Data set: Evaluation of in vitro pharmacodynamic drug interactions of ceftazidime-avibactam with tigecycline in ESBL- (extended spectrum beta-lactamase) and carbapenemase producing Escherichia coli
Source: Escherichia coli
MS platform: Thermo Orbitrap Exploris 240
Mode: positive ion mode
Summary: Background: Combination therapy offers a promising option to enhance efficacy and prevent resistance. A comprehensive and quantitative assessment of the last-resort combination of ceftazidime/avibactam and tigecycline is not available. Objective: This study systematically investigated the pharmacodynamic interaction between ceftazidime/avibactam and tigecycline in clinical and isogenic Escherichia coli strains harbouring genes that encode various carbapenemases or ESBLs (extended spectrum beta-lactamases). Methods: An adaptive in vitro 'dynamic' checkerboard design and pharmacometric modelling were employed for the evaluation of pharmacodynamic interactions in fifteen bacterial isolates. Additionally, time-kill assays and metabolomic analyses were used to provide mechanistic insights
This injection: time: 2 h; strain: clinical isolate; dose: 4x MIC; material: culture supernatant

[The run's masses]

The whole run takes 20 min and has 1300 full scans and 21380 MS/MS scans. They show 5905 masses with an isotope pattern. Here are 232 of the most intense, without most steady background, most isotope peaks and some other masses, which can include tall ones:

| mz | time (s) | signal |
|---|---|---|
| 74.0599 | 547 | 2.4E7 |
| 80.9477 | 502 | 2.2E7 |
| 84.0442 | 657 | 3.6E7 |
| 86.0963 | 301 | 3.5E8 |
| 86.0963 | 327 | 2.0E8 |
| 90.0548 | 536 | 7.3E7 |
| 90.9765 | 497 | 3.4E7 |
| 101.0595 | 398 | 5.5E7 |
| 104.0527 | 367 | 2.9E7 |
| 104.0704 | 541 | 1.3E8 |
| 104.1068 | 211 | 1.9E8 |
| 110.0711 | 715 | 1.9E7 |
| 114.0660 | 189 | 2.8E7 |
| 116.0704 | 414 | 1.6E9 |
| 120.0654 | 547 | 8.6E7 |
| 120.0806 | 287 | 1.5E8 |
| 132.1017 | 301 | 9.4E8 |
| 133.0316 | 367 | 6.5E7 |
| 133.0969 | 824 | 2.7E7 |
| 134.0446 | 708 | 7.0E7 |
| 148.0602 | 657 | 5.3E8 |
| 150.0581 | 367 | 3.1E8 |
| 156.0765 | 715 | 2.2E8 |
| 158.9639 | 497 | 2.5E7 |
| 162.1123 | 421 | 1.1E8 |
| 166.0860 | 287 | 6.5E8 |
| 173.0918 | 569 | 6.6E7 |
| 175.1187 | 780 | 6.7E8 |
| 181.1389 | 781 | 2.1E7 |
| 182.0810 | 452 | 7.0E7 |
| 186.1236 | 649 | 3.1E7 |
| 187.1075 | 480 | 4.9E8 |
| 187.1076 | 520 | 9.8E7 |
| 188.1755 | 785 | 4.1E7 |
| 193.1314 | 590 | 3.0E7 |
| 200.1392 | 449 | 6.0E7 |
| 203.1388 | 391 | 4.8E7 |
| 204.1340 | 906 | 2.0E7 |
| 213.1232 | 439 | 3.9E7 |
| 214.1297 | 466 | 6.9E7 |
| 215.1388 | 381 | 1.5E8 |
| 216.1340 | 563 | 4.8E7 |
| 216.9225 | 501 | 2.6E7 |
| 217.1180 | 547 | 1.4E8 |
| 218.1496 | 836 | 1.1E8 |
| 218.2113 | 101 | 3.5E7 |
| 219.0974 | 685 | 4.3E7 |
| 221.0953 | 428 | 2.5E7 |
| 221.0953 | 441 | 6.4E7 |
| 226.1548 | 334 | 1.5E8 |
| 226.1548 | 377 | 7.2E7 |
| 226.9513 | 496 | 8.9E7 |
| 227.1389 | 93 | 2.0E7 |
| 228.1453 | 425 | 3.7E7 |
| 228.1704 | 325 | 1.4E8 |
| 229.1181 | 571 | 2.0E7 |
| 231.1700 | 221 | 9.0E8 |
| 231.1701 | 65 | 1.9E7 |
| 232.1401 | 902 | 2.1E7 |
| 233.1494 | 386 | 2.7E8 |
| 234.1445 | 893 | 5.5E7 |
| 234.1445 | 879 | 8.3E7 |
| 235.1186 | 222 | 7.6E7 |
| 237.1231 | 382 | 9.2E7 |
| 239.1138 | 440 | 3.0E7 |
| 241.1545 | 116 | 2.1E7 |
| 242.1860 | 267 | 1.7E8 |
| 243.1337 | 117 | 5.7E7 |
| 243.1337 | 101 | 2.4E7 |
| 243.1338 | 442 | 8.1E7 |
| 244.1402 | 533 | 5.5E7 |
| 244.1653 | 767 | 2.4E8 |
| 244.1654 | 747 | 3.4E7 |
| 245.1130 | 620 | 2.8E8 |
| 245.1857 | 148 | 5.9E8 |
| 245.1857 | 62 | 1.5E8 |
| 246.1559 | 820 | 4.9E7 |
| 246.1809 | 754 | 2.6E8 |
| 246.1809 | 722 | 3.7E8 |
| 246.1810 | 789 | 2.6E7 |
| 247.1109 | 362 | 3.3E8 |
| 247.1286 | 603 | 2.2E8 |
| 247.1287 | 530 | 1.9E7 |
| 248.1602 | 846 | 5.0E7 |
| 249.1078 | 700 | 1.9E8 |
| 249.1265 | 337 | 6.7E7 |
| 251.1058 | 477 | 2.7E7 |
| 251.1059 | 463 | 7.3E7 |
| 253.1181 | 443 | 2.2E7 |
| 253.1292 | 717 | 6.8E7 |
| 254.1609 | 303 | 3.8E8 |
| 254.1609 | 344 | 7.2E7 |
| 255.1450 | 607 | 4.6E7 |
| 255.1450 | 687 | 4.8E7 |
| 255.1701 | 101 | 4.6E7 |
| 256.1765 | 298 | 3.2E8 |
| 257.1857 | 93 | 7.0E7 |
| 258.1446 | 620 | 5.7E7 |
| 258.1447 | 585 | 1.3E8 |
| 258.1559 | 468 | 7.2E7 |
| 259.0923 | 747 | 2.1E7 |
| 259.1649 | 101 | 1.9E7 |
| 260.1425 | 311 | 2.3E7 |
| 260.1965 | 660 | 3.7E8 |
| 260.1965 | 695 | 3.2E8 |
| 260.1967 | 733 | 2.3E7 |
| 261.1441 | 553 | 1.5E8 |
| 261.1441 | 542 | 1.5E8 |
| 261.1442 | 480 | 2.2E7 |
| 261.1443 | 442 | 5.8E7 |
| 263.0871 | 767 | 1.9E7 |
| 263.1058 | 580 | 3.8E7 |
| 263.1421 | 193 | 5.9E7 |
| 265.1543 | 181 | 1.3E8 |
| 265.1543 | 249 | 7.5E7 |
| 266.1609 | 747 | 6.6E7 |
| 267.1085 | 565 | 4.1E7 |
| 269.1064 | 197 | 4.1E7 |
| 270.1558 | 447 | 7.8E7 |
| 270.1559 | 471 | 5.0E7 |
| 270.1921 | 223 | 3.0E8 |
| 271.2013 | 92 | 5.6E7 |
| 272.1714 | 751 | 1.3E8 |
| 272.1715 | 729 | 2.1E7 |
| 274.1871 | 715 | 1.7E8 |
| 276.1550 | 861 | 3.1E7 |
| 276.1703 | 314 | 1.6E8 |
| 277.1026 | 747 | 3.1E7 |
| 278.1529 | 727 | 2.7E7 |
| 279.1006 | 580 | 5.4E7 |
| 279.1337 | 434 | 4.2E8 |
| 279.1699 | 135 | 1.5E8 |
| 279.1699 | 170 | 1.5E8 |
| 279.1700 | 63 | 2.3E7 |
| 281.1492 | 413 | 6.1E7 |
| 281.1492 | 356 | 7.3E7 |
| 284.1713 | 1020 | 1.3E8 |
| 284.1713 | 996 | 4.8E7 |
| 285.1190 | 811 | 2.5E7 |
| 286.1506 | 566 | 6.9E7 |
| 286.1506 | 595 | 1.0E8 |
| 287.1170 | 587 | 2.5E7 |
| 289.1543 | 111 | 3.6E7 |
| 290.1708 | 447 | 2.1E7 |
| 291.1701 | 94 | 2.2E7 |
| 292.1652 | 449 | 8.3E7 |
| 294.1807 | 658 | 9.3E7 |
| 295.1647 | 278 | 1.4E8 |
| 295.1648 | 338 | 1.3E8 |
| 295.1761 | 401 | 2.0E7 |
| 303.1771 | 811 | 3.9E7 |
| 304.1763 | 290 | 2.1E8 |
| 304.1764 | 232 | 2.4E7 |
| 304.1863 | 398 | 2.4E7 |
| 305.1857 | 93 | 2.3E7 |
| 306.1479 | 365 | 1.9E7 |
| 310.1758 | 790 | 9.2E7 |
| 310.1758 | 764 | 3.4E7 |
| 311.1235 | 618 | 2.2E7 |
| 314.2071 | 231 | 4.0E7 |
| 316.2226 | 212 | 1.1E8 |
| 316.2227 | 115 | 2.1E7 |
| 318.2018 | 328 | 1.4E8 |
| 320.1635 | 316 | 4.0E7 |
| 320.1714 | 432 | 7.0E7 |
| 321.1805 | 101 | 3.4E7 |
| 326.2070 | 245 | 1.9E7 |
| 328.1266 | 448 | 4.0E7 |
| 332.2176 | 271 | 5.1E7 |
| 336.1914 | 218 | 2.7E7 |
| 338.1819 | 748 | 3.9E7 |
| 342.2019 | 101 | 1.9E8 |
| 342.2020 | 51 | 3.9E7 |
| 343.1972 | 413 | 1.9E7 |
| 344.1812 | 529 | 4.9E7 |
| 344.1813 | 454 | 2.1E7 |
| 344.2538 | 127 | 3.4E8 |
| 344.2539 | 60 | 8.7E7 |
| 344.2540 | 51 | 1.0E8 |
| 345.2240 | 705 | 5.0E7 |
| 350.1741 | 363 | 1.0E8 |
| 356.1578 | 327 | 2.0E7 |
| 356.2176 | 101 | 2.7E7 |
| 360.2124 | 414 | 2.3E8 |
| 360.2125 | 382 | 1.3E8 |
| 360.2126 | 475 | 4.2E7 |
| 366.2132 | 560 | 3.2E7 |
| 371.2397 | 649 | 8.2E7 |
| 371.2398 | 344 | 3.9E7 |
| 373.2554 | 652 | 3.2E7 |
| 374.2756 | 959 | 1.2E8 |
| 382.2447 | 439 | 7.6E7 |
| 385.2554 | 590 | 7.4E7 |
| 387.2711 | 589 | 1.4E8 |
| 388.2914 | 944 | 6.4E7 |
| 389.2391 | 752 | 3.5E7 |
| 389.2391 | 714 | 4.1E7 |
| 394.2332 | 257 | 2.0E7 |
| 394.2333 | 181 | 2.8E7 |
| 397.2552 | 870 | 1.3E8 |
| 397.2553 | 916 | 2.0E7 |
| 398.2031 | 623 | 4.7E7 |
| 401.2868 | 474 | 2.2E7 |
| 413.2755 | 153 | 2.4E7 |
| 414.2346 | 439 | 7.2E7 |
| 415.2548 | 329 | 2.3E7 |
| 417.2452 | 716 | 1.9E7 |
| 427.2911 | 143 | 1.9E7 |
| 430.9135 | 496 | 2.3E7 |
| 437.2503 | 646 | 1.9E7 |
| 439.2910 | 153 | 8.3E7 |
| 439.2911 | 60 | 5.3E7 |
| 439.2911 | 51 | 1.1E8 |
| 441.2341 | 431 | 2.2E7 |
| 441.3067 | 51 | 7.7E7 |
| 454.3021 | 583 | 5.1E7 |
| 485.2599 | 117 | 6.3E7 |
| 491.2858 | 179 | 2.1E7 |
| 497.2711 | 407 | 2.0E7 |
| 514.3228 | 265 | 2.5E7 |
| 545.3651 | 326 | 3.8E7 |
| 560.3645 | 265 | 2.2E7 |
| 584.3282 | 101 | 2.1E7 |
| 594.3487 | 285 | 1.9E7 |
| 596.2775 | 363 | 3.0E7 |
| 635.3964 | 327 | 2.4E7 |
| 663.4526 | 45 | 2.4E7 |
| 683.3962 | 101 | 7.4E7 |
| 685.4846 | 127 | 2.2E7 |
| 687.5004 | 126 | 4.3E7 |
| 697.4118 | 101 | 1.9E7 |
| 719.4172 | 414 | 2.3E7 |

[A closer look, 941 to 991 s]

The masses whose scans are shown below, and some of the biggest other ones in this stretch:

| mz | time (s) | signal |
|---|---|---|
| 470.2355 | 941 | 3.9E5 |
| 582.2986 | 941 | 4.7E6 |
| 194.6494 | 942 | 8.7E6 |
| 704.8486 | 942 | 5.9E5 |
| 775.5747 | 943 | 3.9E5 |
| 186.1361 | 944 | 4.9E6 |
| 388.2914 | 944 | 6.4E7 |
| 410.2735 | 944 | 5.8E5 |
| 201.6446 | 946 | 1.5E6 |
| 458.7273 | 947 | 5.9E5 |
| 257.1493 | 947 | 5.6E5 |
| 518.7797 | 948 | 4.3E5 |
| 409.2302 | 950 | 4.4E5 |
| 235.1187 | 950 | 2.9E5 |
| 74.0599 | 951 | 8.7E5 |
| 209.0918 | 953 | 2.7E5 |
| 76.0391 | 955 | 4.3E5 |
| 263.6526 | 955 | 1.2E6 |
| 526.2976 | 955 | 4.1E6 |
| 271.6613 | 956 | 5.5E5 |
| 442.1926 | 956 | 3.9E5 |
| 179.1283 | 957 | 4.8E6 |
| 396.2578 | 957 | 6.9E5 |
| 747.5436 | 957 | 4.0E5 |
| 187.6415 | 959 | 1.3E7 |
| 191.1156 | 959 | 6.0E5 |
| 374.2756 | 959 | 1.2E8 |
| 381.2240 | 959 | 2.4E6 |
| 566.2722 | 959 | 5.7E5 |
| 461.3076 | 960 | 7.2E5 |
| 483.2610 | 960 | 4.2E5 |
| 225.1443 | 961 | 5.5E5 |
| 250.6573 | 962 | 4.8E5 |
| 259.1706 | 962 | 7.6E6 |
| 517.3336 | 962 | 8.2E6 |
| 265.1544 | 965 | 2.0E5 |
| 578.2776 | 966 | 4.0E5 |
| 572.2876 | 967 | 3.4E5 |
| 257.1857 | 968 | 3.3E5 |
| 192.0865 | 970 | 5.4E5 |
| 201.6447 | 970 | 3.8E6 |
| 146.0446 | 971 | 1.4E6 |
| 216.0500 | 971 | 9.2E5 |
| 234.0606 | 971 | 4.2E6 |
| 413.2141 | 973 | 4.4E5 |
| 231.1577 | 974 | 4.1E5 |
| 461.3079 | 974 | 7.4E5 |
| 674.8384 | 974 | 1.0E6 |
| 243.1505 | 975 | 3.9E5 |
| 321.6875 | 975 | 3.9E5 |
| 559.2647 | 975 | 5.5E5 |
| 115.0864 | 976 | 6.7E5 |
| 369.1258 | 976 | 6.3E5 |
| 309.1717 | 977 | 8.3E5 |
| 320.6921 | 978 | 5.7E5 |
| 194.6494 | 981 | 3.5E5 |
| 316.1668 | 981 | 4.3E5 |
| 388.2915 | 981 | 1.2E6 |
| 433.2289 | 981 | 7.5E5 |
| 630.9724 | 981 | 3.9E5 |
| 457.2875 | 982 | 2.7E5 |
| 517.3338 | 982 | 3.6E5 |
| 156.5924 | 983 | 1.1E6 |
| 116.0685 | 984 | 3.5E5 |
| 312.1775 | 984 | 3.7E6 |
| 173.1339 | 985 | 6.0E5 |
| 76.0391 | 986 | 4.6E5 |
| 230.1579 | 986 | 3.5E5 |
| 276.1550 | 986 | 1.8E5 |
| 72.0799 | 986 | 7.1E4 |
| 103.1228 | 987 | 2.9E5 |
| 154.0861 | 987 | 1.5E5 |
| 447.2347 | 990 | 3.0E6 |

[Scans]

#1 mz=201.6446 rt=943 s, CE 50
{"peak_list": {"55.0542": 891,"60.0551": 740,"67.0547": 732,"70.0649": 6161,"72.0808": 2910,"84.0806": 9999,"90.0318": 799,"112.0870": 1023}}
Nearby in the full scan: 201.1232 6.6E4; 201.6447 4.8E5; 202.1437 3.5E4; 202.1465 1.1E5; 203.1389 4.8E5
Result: Formula: undetermined. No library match.

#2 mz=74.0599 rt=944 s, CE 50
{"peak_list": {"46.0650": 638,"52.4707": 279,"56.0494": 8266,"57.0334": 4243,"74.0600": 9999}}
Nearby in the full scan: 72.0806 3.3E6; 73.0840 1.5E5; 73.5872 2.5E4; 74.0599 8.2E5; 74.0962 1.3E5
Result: C3H8NO+; most likely C3H7NO as [M+H]+. No structure assigned.
Candidates for C3H7NO [M+H]+, with the chance of each: Aminoacetone, CC(=O)CN 39% | Propanamide, CCC(N)=O 9% | 2-aminoprop-2-en-1-ol, C=C(N)CO 3% | other 49%
Peak formulas, by exact mass: 46.0650 = C2H8N+ loss of CO | 56.0494 = C3H6N+ loss of H2O | 57.0334 = C3H5O+ loss of NH3 | 74.0600 = C3H8NO+ (precursor)

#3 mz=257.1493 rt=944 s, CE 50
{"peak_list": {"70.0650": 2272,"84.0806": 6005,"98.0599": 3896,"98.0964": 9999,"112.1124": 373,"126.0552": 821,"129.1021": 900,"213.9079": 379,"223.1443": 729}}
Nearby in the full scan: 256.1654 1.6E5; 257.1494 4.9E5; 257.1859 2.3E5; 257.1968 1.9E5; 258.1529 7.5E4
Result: C12H21N2O4+; most likely C12H20N2O4 as [M+H]+. No structure assigned. Likely class: Carboxylic acids and derivatives.
Candidates for C12H20N2O4 [M+H]+, with the chance of each: CCC(C)C(NC(=O)CN1CCCC1=O)C(=O)O 10% | CC(C)CC(NC(=O)C1CCCN1C=O)C(=O)O (in silico) 6% | CCC(C)C(NC(=O)C1CCCN1C=O)C(=O)O (in silico) 5% | CC(C)CC(NC(=O)CN1CCCC1=O)C(=O)O 3% | other 76%
Peak formulas, by exact mass: 70.0650 = C4H8N+ loss of C8H13NO4 | 84.0806 = C5H10N+ loss of C7H11NO4 | 98.0599 = C5H8NO+ loss of C7H13NO3 | 98.0964 = C6H12N+ loss of C6H9NO4 | 126.0552 = C6H8NO2+ loss of C6H13NO2 | 129.1021 = C6H13N2O+ loss of C6H8O3

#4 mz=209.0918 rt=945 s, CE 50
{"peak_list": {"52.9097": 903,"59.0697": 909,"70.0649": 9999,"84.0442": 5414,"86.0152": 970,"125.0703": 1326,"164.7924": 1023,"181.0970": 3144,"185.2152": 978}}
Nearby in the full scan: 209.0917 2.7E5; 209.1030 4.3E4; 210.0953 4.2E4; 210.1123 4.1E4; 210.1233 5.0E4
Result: Composition C10H13N2O3+; not identified further. Likely class: Carboxylic acids and derivatives. Possibly formed in the source.
Peak formulas, by exact mass: 70.0649 = C4H8N+ loss of C6H5NO3 | 84.0442 = C4H6NO+ loss of C6H7NO2 | 125.0703 = C6H9N2O+ loss of C4H4O2 | 181.0970 = C9H13N2O2+ loss of CO

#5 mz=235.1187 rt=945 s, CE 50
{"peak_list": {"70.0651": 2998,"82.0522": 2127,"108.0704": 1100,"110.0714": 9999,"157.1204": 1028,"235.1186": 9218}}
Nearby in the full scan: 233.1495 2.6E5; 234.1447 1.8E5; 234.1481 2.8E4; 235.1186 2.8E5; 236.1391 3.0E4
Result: Best structure, with high confidence: Cyclo(his-pro), O=C1C(Cc2cnc[nH]2)N=C(O)C2CCCN12 (C11H14N4O2, [M+H]+). Likely class: Carboxylic acids and derivatives.
Candidates for C11H14N4O2 [M+H]+, with the chance of each: Cyclo(his-pro), O=C1C(Cc2cnc[nH]2)N=C(O)C2CCCN12 96% | other 4%
Peak formulas, by exact mass: 70.0651 = C4H8N+ pyrrolinium (proline/pyrrolidine immonium) | 110.0714 = C5H8N3+ histidine immonium | 235.1186 = C11H15N4O2+ (precursor)

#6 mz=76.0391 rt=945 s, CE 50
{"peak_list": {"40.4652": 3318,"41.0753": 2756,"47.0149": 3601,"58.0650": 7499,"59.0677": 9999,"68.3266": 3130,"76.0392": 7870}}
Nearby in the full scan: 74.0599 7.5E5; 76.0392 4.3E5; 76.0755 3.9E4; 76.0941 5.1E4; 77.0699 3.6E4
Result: Ion formula probably C2H6NO2+. This scan alone may not settle the call. Some main peaks are unassigned, so the spectrum may be mixed.

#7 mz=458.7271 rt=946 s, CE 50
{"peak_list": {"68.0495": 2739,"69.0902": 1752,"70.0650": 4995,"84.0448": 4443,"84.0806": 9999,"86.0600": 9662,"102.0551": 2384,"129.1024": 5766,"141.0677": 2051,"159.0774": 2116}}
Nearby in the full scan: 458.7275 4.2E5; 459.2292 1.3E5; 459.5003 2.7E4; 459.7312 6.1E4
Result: Low-mass fragments fit 129.1024 C6H13N2O+, 102.0551 C4H8NO2+, 86.0600 C4H8NO+, 84.0806 C5H10N+, 70.0650 C4H8N+, 68.0495 C4H6N+. Often a marker: 84.0806 (lysine or pipecolate immonium), 70.0650 (proline immonium); isomers are possible. Formula: undetermined. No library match.

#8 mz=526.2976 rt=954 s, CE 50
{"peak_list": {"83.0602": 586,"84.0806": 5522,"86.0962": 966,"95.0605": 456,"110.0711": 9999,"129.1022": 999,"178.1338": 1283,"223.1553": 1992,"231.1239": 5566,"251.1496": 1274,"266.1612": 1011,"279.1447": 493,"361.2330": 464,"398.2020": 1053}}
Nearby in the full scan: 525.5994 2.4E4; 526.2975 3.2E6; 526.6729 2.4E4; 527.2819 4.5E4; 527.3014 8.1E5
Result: C23H40N7O7+; most likely C23H39N7O7 as [M+H]+. No structure assigned. Likely class: Polypeptides.
Candidates for C23H39N7O7 [M+H]+, with the chance of each: CCC(C)C(NC(=O)C(Cc1cnc[nH]1)NC(=O)C(N)CCCCN)C(=O)NC(CCC(=O)O)C(=O)O (in silico) 9% | CC(C)CC(NC(=O)C(Cc1cnc[nH]1)NC(=O)C(N)CCCCN)C(=O)NC(CCC(=O)O)C(=O)O (in silico) 8% | other 83%
Peak formulas, by exact mass: 83.0602 = C4H7N2+ | 84.0806 = C5H10N+ | 86.0962 = C5H12N+ | 95.0605 = C5H7N2+ | 110.0711 = C5H8N3+ | 129.1022 = C6H13N2O+ | 178.1338 = C10H16N3+ | 223.1553 = C11H19N4O+ | 231.1239 = C12H15N4O+ | 266.1612 = C12H20N5O2+ | 279.1447 = C13H19N4O3+ | 361.2330 = C17H33N2O6+ loss of C6H7N5O | 398.2020 = C17H28N5O6+ loss of C6H12N2O

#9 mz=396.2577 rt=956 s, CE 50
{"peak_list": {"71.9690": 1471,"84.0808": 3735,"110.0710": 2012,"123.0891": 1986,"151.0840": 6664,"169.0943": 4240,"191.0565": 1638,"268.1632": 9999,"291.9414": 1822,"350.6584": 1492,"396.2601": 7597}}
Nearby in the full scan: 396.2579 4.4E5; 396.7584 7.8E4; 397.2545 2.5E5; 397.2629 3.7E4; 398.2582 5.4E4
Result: C17H35N5NaO4+; most likely C17H35N5O4 as [M+Na]+. No structure assigned.
Candidates for C17H35N5O4 [M+Na]+, with the chance of each: lysylvalyllysine, CC(C)C(NC(=O)C(N)CCCCN)C(=O)NC(CCCCN)C(=O)O 25% | other 75%
Peak formulas, by exact mass: 84.0808 = C5H10N+ | 110.0710 = C5H8N3+ | 123.0891 = C5H12N2Na+ | 151.0840 = C6H12N2NaO+ | 169.0943 = C6H14N2NaO2+ | 268.1632 = C11H23N3NaO3+ loss of C6H12N2O | 396.2601 = C17H35N5NaO4+ (precursor)

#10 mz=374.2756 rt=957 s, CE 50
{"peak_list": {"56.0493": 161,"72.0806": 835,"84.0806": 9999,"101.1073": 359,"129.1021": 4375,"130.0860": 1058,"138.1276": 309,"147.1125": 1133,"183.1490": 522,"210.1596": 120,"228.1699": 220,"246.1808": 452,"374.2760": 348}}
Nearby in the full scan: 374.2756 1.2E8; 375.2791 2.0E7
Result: Comes out with scan 9, and the two masses fit one molecule, C17H35N5O4, as [M+Na]+ there and [M+H]+ here. [M+H]+ of C17H35N5O4; a weak lead is lysylvalyllysine, CC(C)C(NC(=O)C(N)CCCCN)C(=O)NC(CCCCN)C(=O)O or something close to it. Likely class: Polypeptides.
Peak formulas, by exact mass: 72.0806 = C4H10N+ | 84.0806 = C5H10N+ | 129.1021 = C6H13N2O+ | 130.0860 = C6H12NO2+ | 147.1125 = C6H15N2O2+ | 183.1490 = C10H19N2O+ loss of C7H17N3O3 | 246.1808 = C11H24N3O3+ loss of C6H12N2O | 374.2760 = C17H36N5O4+ (precursor)

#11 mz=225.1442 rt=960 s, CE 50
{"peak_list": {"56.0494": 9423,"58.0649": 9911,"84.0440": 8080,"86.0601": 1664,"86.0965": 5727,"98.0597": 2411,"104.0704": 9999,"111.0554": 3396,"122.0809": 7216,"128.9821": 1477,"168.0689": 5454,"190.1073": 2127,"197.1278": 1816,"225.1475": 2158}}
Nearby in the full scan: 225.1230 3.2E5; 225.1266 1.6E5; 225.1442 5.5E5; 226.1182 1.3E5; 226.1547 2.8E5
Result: The ion is best explained as C8H21N2O5+.
Peak formulas, by exact mass: 56.0494 = C3H6N+ | 58.0649 = C3H8N+ loss of C5H13NO5 | 84.0440 = C4H6NO+ | 86.0601 = C4H8NO+ | 86.0965 = C5H12N+ loss of C3H9NO5 | 98.0597 = C5H8NO+ | 104.0704 = C4H10NO2+ loss of C4H11NO3 | 111.0554 = C5H7N2O+ | 122.0809 = C4H12NO3+ loss of C4H9NO2 | 190.1073 = C8H16NO4+ loss of H2O + NH3

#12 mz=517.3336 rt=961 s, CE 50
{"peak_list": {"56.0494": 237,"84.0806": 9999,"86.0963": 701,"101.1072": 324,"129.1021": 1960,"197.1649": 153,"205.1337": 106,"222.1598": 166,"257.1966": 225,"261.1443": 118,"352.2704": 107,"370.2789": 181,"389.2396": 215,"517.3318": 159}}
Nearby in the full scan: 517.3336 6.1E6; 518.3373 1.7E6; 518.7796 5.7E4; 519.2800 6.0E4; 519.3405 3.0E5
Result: Composition C23H45N6O7+; not identified further. Likely class: Polypeptides.
Peak formulas, by exact mass: 84.0806 = C5H10N+ | 86.0963 = C5H12N+ | 129.1021 = C6H13N2O+ | 517.3318 = C23H45N6O7+ (precursor)

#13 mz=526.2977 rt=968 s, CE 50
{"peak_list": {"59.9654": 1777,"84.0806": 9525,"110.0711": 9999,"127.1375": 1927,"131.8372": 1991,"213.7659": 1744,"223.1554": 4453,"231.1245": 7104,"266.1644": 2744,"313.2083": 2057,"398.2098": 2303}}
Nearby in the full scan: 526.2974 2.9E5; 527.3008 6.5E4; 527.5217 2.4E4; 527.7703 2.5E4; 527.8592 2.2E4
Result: C23H40N7O7+; most likely C23H39N7O7 as [M+H]+. No structure assigned. Likely class: Polypeptides. This scan alone may not settle the call.
Candidates for C23H39N7O7 [M+H]+, with the chance of each: CCC(C)C(NC(=O)C(Cc1cnc[nH]1)NC(=O)C(N)CCCCN)C(=O)NC(CCC(=O)O)C(=O)O (in silico) 8% | CC(C)CC(NC(=O)C(Cc1cnc[nH]1)NC(=O)C(N)CCCCN)C(=O)NC(CCC(=O)O)C(=O)O (in silico) 7% | other 85%
Peak formulas, by exact mass: 84.0806 = C5H10N+ | 110.0711 = C5H8N3+ | 223.1554 = C11H19N4O+ | 231.1245 = C12H15N4O+ | 266.1644 = C17H20N3+ | 313.2083 = C11H29N4O6+

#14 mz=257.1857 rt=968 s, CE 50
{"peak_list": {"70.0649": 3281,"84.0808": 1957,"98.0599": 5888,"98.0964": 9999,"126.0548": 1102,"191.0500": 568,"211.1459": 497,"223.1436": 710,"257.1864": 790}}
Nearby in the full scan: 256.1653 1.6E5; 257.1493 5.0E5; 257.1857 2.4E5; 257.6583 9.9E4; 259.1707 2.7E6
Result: Ion formula probably C13H25N2O3+. The spectrum may be mixed.
Peak formulas, by exact mass: 70.0649 = C4H8N+ loss of C9H17NO3 | 84.0808 = C5H10N+ loss of C8H15NO3 | 98.0599 = C5H8NO+ loss of C8H17NO2 | 98.0964 = C6H12N+ loss of C7H13NO3 | 126.0548 = C6H8NO2+ loss of C7H17NO | 223.1436 = C12H19N2O2+ | 257.1864 = C13H25N2O3+ (precursor)

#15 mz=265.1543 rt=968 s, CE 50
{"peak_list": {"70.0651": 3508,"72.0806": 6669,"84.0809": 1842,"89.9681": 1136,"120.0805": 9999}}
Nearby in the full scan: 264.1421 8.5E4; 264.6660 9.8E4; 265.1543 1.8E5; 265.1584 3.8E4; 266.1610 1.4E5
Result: [M+H]+ of C14H20N2O3; probably Valylphenylalanine, CC(C)C(N)C(=O)NC(Cc1ccccc1)C(=O)O or a near isomer. Likely class: Carboxylic acids and derivatives.
Candidates for C14H20N2O3 [M+H]+, with the chance of each: Valylphenylalanine, CC(C)C(N)C(=O)NC(Cc1ccccc1)C(=O)O 42% | other 58%
Peak formulas, by exact mass: 70.0651 = C4H8N+ loss of C10H13NO3 | 72.0806 = C4H10N+ loss of C10H11NO3 | 84.0809 = C5H10N+ loss of C9H11NO3 | 120.0805 = C8H10N+ loss of C6H11NO3

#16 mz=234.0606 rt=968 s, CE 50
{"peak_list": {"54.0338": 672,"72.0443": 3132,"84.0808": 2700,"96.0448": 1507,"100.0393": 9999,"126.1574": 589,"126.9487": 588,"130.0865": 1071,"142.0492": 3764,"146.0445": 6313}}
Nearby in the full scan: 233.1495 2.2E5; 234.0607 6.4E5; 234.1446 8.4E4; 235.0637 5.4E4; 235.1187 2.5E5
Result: C8H12NO7+; most likely C8H11NO7 as [M+H]+. No structure assigned. Likely class: Carboxylic acids and derivatives.
Peak formulas, by exact mass: 54.0338 = C3H4N+ loss of C5H8O7 | 72.0443 = C3H6NO+ loss of C5H6O6 | 84.0808 = C5H10N+ loss of C3H2O7 | 96.0448 = C5H6NO+ loss of C3H6O6 | 100.0393 = C4H6NO2+ loss of C4H6O5 | 142.0492 = C6H8NO3+ loss of C2H4O4 | 146.0445 = C5H8NO4+ loss of C3H4O3

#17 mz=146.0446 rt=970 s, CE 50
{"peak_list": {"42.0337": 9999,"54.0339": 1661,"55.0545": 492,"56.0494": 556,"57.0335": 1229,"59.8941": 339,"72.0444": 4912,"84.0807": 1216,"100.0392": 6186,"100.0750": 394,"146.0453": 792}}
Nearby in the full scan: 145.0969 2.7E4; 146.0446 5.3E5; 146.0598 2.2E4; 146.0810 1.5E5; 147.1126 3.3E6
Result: Elutes with scan 16, whose fragments include this mass, so it may be a piece broken off in the ion source. From this scan alone: Composition C5H8NO4+; not identified further. Likely class: Carboxylic acids and derivatives.
Peak formulas, by exact mass: 42.0337 = C2H4N+ loss of C3H4O4 | 54.0339 = C3H4N+ loss of C2H4O4 | 55.0545 = C4H7+ loss of CHNO4 | 56.0494 = C3H6N+ loss of C2H2O4 | 57.0335 = C3H5O+ loss of C2H3NO3 | 72.0444 = C3H6NO+ loss of C2H2O3 | 100.0392 = C4H6NO2+ loss of CH2O2 | 146.0453 = C5H8NO4+ (precursor)

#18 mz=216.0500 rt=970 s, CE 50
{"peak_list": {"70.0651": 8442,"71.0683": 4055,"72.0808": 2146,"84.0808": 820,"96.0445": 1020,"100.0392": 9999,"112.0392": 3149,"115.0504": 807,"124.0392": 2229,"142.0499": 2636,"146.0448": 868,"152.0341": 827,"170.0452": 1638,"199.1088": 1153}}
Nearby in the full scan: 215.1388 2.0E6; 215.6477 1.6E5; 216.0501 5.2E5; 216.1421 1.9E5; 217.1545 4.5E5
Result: Composition C8H10NO6+; not identified further. Likely class: Carboxylic acids and derivatives.
Candidates for C8H9NO6 [M+H]+, with the chance of each: 2-(2,5-dihydroxypyrrol-1-yl)butanedioic acid, O=C(O)CC(C(=O)O)n1c(O)ccc1O 45% | other 55%
Peak formulas, by exact mass: 70.0651 = C4H8N+ loss of C4H2O6 | 84.0808 = C5H10N+ loss of C3O6 | 96.0445 = C5H6NO+ loss of C3H4O5 | 100.0392 = C4H6NO2+ loss of C4H4O4 | 112.0392 = C5H6NO2+ loss of C3H4O4 | 124.0392 = C6H6NO2+ loss of C2H4O4 | 142.0499 = C6H8NO3+ loss of C2H2O3 | 146.0448 = C5H8NO4+ loss of C3H2O2 | 152.0341 = C7H6NO3+ loss of CH2O2 + H2O | 170.0452 = C7H8NO4+ loss of CH2O2

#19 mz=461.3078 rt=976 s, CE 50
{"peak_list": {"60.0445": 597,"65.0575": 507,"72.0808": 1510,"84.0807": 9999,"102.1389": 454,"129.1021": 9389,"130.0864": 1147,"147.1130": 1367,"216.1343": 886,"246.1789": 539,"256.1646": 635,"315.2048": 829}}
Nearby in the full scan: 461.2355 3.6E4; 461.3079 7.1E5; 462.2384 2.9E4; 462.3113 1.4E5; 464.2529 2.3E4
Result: C20H41N6O6+; most likely C20H40N6O6 as [M+H]+. No structure assigned. Likely class: Polypeptides.
Candidates for C20H40N6O6 [M+H]+, with the chance of each: CC(C)C(NC(=O)C(CCCCN)NC(=O)C(N)CO)C(=O)NC(CCCCN)C(=O)O (in silico) 19% | other 81%
Peak formulas, by exact mass: 60.0445 = C2H6NO+ | 72.0808 = C4H10N+ | 84.0807 = C5H10N+ | 129.1021 = C6H13N2O+ | 130.0864 = C6H12NO2+ | 147.1130 = C6H15N2O2+ | 216.1343 = C9H18N3O3+ | 256.1646 = C12H22N3O3+

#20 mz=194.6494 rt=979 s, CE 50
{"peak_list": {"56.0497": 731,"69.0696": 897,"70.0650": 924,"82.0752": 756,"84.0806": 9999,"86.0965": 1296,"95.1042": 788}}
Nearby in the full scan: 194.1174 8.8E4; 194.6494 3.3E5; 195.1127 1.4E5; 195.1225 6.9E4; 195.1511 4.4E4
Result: Formula: undetermined. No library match.

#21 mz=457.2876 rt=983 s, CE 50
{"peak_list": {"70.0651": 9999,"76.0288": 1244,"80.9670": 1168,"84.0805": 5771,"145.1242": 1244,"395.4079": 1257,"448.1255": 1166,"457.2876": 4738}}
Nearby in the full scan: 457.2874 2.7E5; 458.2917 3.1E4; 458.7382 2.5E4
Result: Low-mass fragments fit 84.0805 C5H10N+, 70.0651 C4H8N+. Often a marker: 84.0805 (lysine or pipecolate immonium), 70.0651 (proline immonium); isomers are possible. Formula: undetermined. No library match.

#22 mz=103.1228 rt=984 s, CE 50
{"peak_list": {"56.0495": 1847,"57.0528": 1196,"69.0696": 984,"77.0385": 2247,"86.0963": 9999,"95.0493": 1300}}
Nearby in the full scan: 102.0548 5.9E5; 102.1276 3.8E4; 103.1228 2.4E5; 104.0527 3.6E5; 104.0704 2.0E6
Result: [M+H]+ of C5H14N2, probably Cadaverine, NCCCCCN. Likely class: Organonitrogen compounds.
Candidates for C5H14N2 [M+H]+, with the chance of each: Cadaverine, NCCCCCN 84% | other 16%
Peak formulas, by exact mass: 56.0495 = C3H6N+ | 86.0963 = C5H12N+ loss of NH3

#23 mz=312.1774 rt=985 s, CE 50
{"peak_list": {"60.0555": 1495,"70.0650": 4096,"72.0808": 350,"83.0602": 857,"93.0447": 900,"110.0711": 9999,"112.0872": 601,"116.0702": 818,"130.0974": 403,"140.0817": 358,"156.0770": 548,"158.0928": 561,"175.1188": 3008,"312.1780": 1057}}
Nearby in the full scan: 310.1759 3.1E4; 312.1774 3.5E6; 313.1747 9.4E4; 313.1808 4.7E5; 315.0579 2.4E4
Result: [M+H]+ of C12H21N7O3; a weak lead is arginylhistidine, N=C(N)NCCCC(N)C(=O)NC(Cc1cnc[nH]1)C(=O)O or something close to it. Likely class: Carboxylic acids and derivatives.
Candidates for C12H21N7O3 [M+H]+, with the chance of each: arginylhistidine, N=C(N)NCCCC(N)C(=O)NC(Cc1cnc[nH]1)C(=O)O 32% | histidylarginine, NC(N)=NCCCC(NC(=O)C(N)Cc1cnc[nH]1)C(=O)O 5% | other 63%
Peak formulas, by exact mass: 70.0650 = C4H8N+ | 83.0602 = C4H7N2+ | 93.0447 = C5H5N2+ | 110.0711 = C5H8N3+ | 112.0872 = C5H10N3+ | 116.0702 = C5H10NO2+ loss of C7H12N6O | 130.0974 = C5H12N3O+ loss of C7H10N4O2 | 156.0770 = C6H10N3O2+ loss of C6H12N4O | 158.0928 = C6H12N3O2+ loss of C6H10N4O | 175.1188 = C6H15N4O2+ loss of C6H7N3O | 312.1780 = C12H22N7O3+ (precursor)

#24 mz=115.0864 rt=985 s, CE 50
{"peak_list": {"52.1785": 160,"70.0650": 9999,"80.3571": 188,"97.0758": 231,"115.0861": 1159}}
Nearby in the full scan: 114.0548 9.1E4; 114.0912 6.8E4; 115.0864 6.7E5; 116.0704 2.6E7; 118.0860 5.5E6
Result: Composition C5H11N2O+; not identified further. Likely class: Carboxylic acids and derivatives.
Candidates, with the chance of each: 3-aminopiperidin-2-one, NC1CCCNC1=O as [M+H]+ 27% | Ornithine, NCCCC(N)C(=O)O as [M+H-H2O]+ 27% | prolinamide, NC(=O)C1CCCN1 as [M+H]+ 7% | other 39%
Peak formulas, by exact mass: 70.0650 = C4H8N+ loss of CH3NO | 115.0861 = C5H11N2O+ (precursor)

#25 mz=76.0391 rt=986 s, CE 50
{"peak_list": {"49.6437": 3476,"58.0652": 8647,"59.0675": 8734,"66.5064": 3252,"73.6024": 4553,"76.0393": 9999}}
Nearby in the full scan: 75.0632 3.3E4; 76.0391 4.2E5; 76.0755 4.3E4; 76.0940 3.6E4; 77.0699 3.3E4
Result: Ion formula probably C2H6NO2+. Some main peaks are unassigned, so the spectrum may be mixed.

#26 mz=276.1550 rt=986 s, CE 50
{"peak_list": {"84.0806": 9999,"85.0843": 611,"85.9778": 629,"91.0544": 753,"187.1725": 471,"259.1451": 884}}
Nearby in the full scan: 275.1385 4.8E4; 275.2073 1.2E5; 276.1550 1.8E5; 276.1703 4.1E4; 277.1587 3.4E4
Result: C11H22N3O5+; most likely C11H21N3O5 as [M+H]+. No structure assigned. Likely class: Carboxylic acids and derivatives. This scan alone may not settle the call.
Candidates for C11H21N3O5 [M+H]+, with the chance of each: lysylglutamic acid, NCCCCC(N)C(=O)NC(CCC(=O)O)C(=O)O 34% | gamma-Glutamyllysine, NCCCCC(NC(=O)CCC(N)C(=O)O)C(=O)O 10% | other 56%
Peak formulas, by exact mass: 84.0806 = C5H10N+ loss of C6H12N2O5 | 91.0544 = C7H7+

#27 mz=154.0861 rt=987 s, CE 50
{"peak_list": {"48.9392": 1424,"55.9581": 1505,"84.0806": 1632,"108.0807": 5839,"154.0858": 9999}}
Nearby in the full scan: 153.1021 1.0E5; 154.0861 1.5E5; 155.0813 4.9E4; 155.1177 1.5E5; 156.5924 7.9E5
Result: C8H12NO2+; most likely C8H11NO2 as [M+H]+. No structure assigned.
Peak formulas, by exact mass: 84.0806 = C5H10N+ loss of C3H2O2 | 108.0807 = C7H10N+ loss of CH2O2 | 154.0858 = C8H12NO2+ (precursor)

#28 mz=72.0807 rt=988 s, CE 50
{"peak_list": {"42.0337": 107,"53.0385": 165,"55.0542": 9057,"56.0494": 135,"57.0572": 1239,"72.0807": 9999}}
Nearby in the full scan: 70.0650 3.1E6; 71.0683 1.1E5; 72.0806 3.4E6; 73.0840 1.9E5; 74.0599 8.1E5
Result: Composition C4H10N+; not identified further. Possibly formed in the source.
Peak formulas, by exact mass: 55.0542 = C4H7+ loss of NH3 | 72.0807 = C4H10N+ (precursor)

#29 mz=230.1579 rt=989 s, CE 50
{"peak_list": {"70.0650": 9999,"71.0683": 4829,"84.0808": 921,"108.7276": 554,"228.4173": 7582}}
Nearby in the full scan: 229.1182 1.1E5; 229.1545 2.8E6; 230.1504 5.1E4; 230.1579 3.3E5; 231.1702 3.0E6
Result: Composition C11H21N2O3+; not identified further. The selected precursor is its M+1 isotope peak.

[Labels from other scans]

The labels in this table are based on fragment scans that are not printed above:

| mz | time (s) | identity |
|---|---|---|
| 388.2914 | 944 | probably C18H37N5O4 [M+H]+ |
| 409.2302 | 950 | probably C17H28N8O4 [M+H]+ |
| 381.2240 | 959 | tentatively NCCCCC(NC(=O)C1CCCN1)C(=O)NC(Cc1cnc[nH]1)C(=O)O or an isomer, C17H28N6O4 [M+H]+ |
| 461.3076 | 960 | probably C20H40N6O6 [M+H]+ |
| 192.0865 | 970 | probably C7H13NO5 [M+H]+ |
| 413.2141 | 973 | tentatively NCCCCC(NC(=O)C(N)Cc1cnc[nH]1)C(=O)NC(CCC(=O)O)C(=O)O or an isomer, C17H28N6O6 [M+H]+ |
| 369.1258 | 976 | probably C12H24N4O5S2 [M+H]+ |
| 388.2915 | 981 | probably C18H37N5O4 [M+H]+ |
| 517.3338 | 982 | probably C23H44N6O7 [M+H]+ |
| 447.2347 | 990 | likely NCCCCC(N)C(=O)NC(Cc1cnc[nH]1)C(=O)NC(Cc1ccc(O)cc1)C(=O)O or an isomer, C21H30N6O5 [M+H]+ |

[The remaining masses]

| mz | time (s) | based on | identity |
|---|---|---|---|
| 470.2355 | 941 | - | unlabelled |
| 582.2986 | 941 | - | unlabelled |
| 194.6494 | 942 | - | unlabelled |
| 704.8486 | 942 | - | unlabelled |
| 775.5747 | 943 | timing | probably [2M+H]+ of the molecule that gives 388.2914 (C18H37N5O4) |
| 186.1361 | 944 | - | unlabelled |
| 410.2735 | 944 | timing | probably [M+Na]+ of the molecule that gives 388.2914 (C18H37N5O4) |
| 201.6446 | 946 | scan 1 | unlabelled |
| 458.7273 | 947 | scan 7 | unlabelled |
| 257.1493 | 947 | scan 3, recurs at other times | probably C12H20N2O4 [M+H]+ (perhaps background, or a peak's tail) |
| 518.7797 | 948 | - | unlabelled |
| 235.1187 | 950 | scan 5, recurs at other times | Cyclo(his-pro), C11H14N4O2 [M+H]+ (perhaps background, or a peak's tail) |
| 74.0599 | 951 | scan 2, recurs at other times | probably C3H7NO [M+H]+ (perhaps background, or a peak's tail) |
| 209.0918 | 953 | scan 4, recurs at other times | C10H13N2O3+ (perhaps background, or a peak's tail) |
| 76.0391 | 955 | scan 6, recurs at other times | tentatively C2H6NO2+ (the spectrum may be mixed) (perhaps background, or a peak's tail) |
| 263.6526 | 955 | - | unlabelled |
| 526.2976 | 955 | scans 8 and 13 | probably C23H39N7O7 [M+H]+ |
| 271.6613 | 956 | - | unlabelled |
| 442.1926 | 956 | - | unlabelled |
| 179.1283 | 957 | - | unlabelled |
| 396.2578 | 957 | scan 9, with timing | probably [M+Na]+ of the molecule that gives 374.2756 (tentatively lysylvalyllysine or an isomer) |
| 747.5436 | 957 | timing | probably [2M+H]+ of the molecule that gives 374.2756 (tentatively lysylvalyllysine or an isomer) |
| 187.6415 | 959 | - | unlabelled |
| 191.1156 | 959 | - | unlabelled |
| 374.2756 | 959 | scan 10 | tentatively lysylvalyllysine or an isomer, C17H35N5O4 [M+H]+ |
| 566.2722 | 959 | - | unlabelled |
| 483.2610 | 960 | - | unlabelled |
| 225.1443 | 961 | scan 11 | C8H21N2O5+ |
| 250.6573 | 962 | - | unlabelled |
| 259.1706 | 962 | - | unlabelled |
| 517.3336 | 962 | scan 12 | C23H45N6O7+ |
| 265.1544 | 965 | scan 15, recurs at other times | likely Valylphenylalanine or an isomer, C14H20N2O3 [M+H]+ (perhaps background, or a peak's tail) |
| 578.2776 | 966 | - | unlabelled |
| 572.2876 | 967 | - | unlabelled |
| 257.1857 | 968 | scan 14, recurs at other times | tentatively C13H25N2O3+ (the spectrum may be mixed) (perhaps background, or a peak's tail) |
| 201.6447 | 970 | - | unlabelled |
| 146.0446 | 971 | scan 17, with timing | C5H8NO4+, probably an in-source fragment of the molecule that gives 234.0606 (C8H11NO7) |
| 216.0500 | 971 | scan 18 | C8H10NO6+ |
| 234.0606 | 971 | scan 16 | probably C8H11NO7 [M+H]+ |
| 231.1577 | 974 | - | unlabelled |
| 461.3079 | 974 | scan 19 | probably C20H40N6O6 [M+H]+ |
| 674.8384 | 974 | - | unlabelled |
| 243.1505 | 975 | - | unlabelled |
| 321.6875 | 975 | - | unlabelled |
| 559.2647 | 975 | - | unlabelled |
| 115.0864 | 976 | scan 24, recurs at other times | C5H11N2O+ (perhaps background, or a peak's tail) |
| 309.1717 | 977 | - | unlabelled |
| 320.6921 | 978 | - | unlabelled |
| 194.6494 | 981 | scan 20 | unlabelled |
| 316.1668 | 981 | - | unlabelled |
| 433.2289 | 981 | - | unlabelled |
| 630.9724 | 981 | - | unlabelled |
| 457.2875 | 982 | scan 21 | unlabelled |
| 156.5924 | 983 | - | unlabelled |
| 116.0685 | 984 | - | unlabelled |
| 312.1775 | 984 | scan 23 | tentatively arginylhistidine or an isomer, C12H21N7O3 [M+H]+ |
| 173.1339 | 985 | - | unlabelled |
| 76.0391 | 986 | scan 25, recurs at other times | tentatively C2H6NO2+ (the spectrum may be mixed) (perhaps background, or a peak's tail) |
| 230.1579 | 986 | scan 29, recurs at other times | perhaps an isotope peak of C11H21N2O3+ (perhaps background, or a peak's tail) |
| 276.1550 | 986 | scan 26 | probably C11H21N3O5 [M+H]+ |
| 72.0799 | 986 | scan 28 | C4H10N+ |
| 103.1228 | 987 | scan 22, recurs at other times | likely Cadaverine, C5H14N2 [M+H]+ (perhaps background, or a peak's tail) |
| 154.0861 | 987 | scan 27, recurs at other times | probably C8H11NO2 [M+H]+ (perhaps background, or a peak's tail) |

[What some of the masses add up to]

- At 944 s, 3 masses probably come from one molecule, C18H37N5O4: 388.2914 [M+H]+, 410.2735 [M+Na]+ and 775.5747 [2M+H]+.
- At 959 s, 3 masses probably come from one molecule, tentatively lysylvalyllysine or an isomer (C17H35N5O4): 374.2756 [M+H]+, 396.2578 [M+Na]+ and 747.5436 [2M+H]+.
- At 971 s, 2 masses probably come from one molecule, C8H11NO7: 234.0606 [M+H]+ and 146.0446 fragment.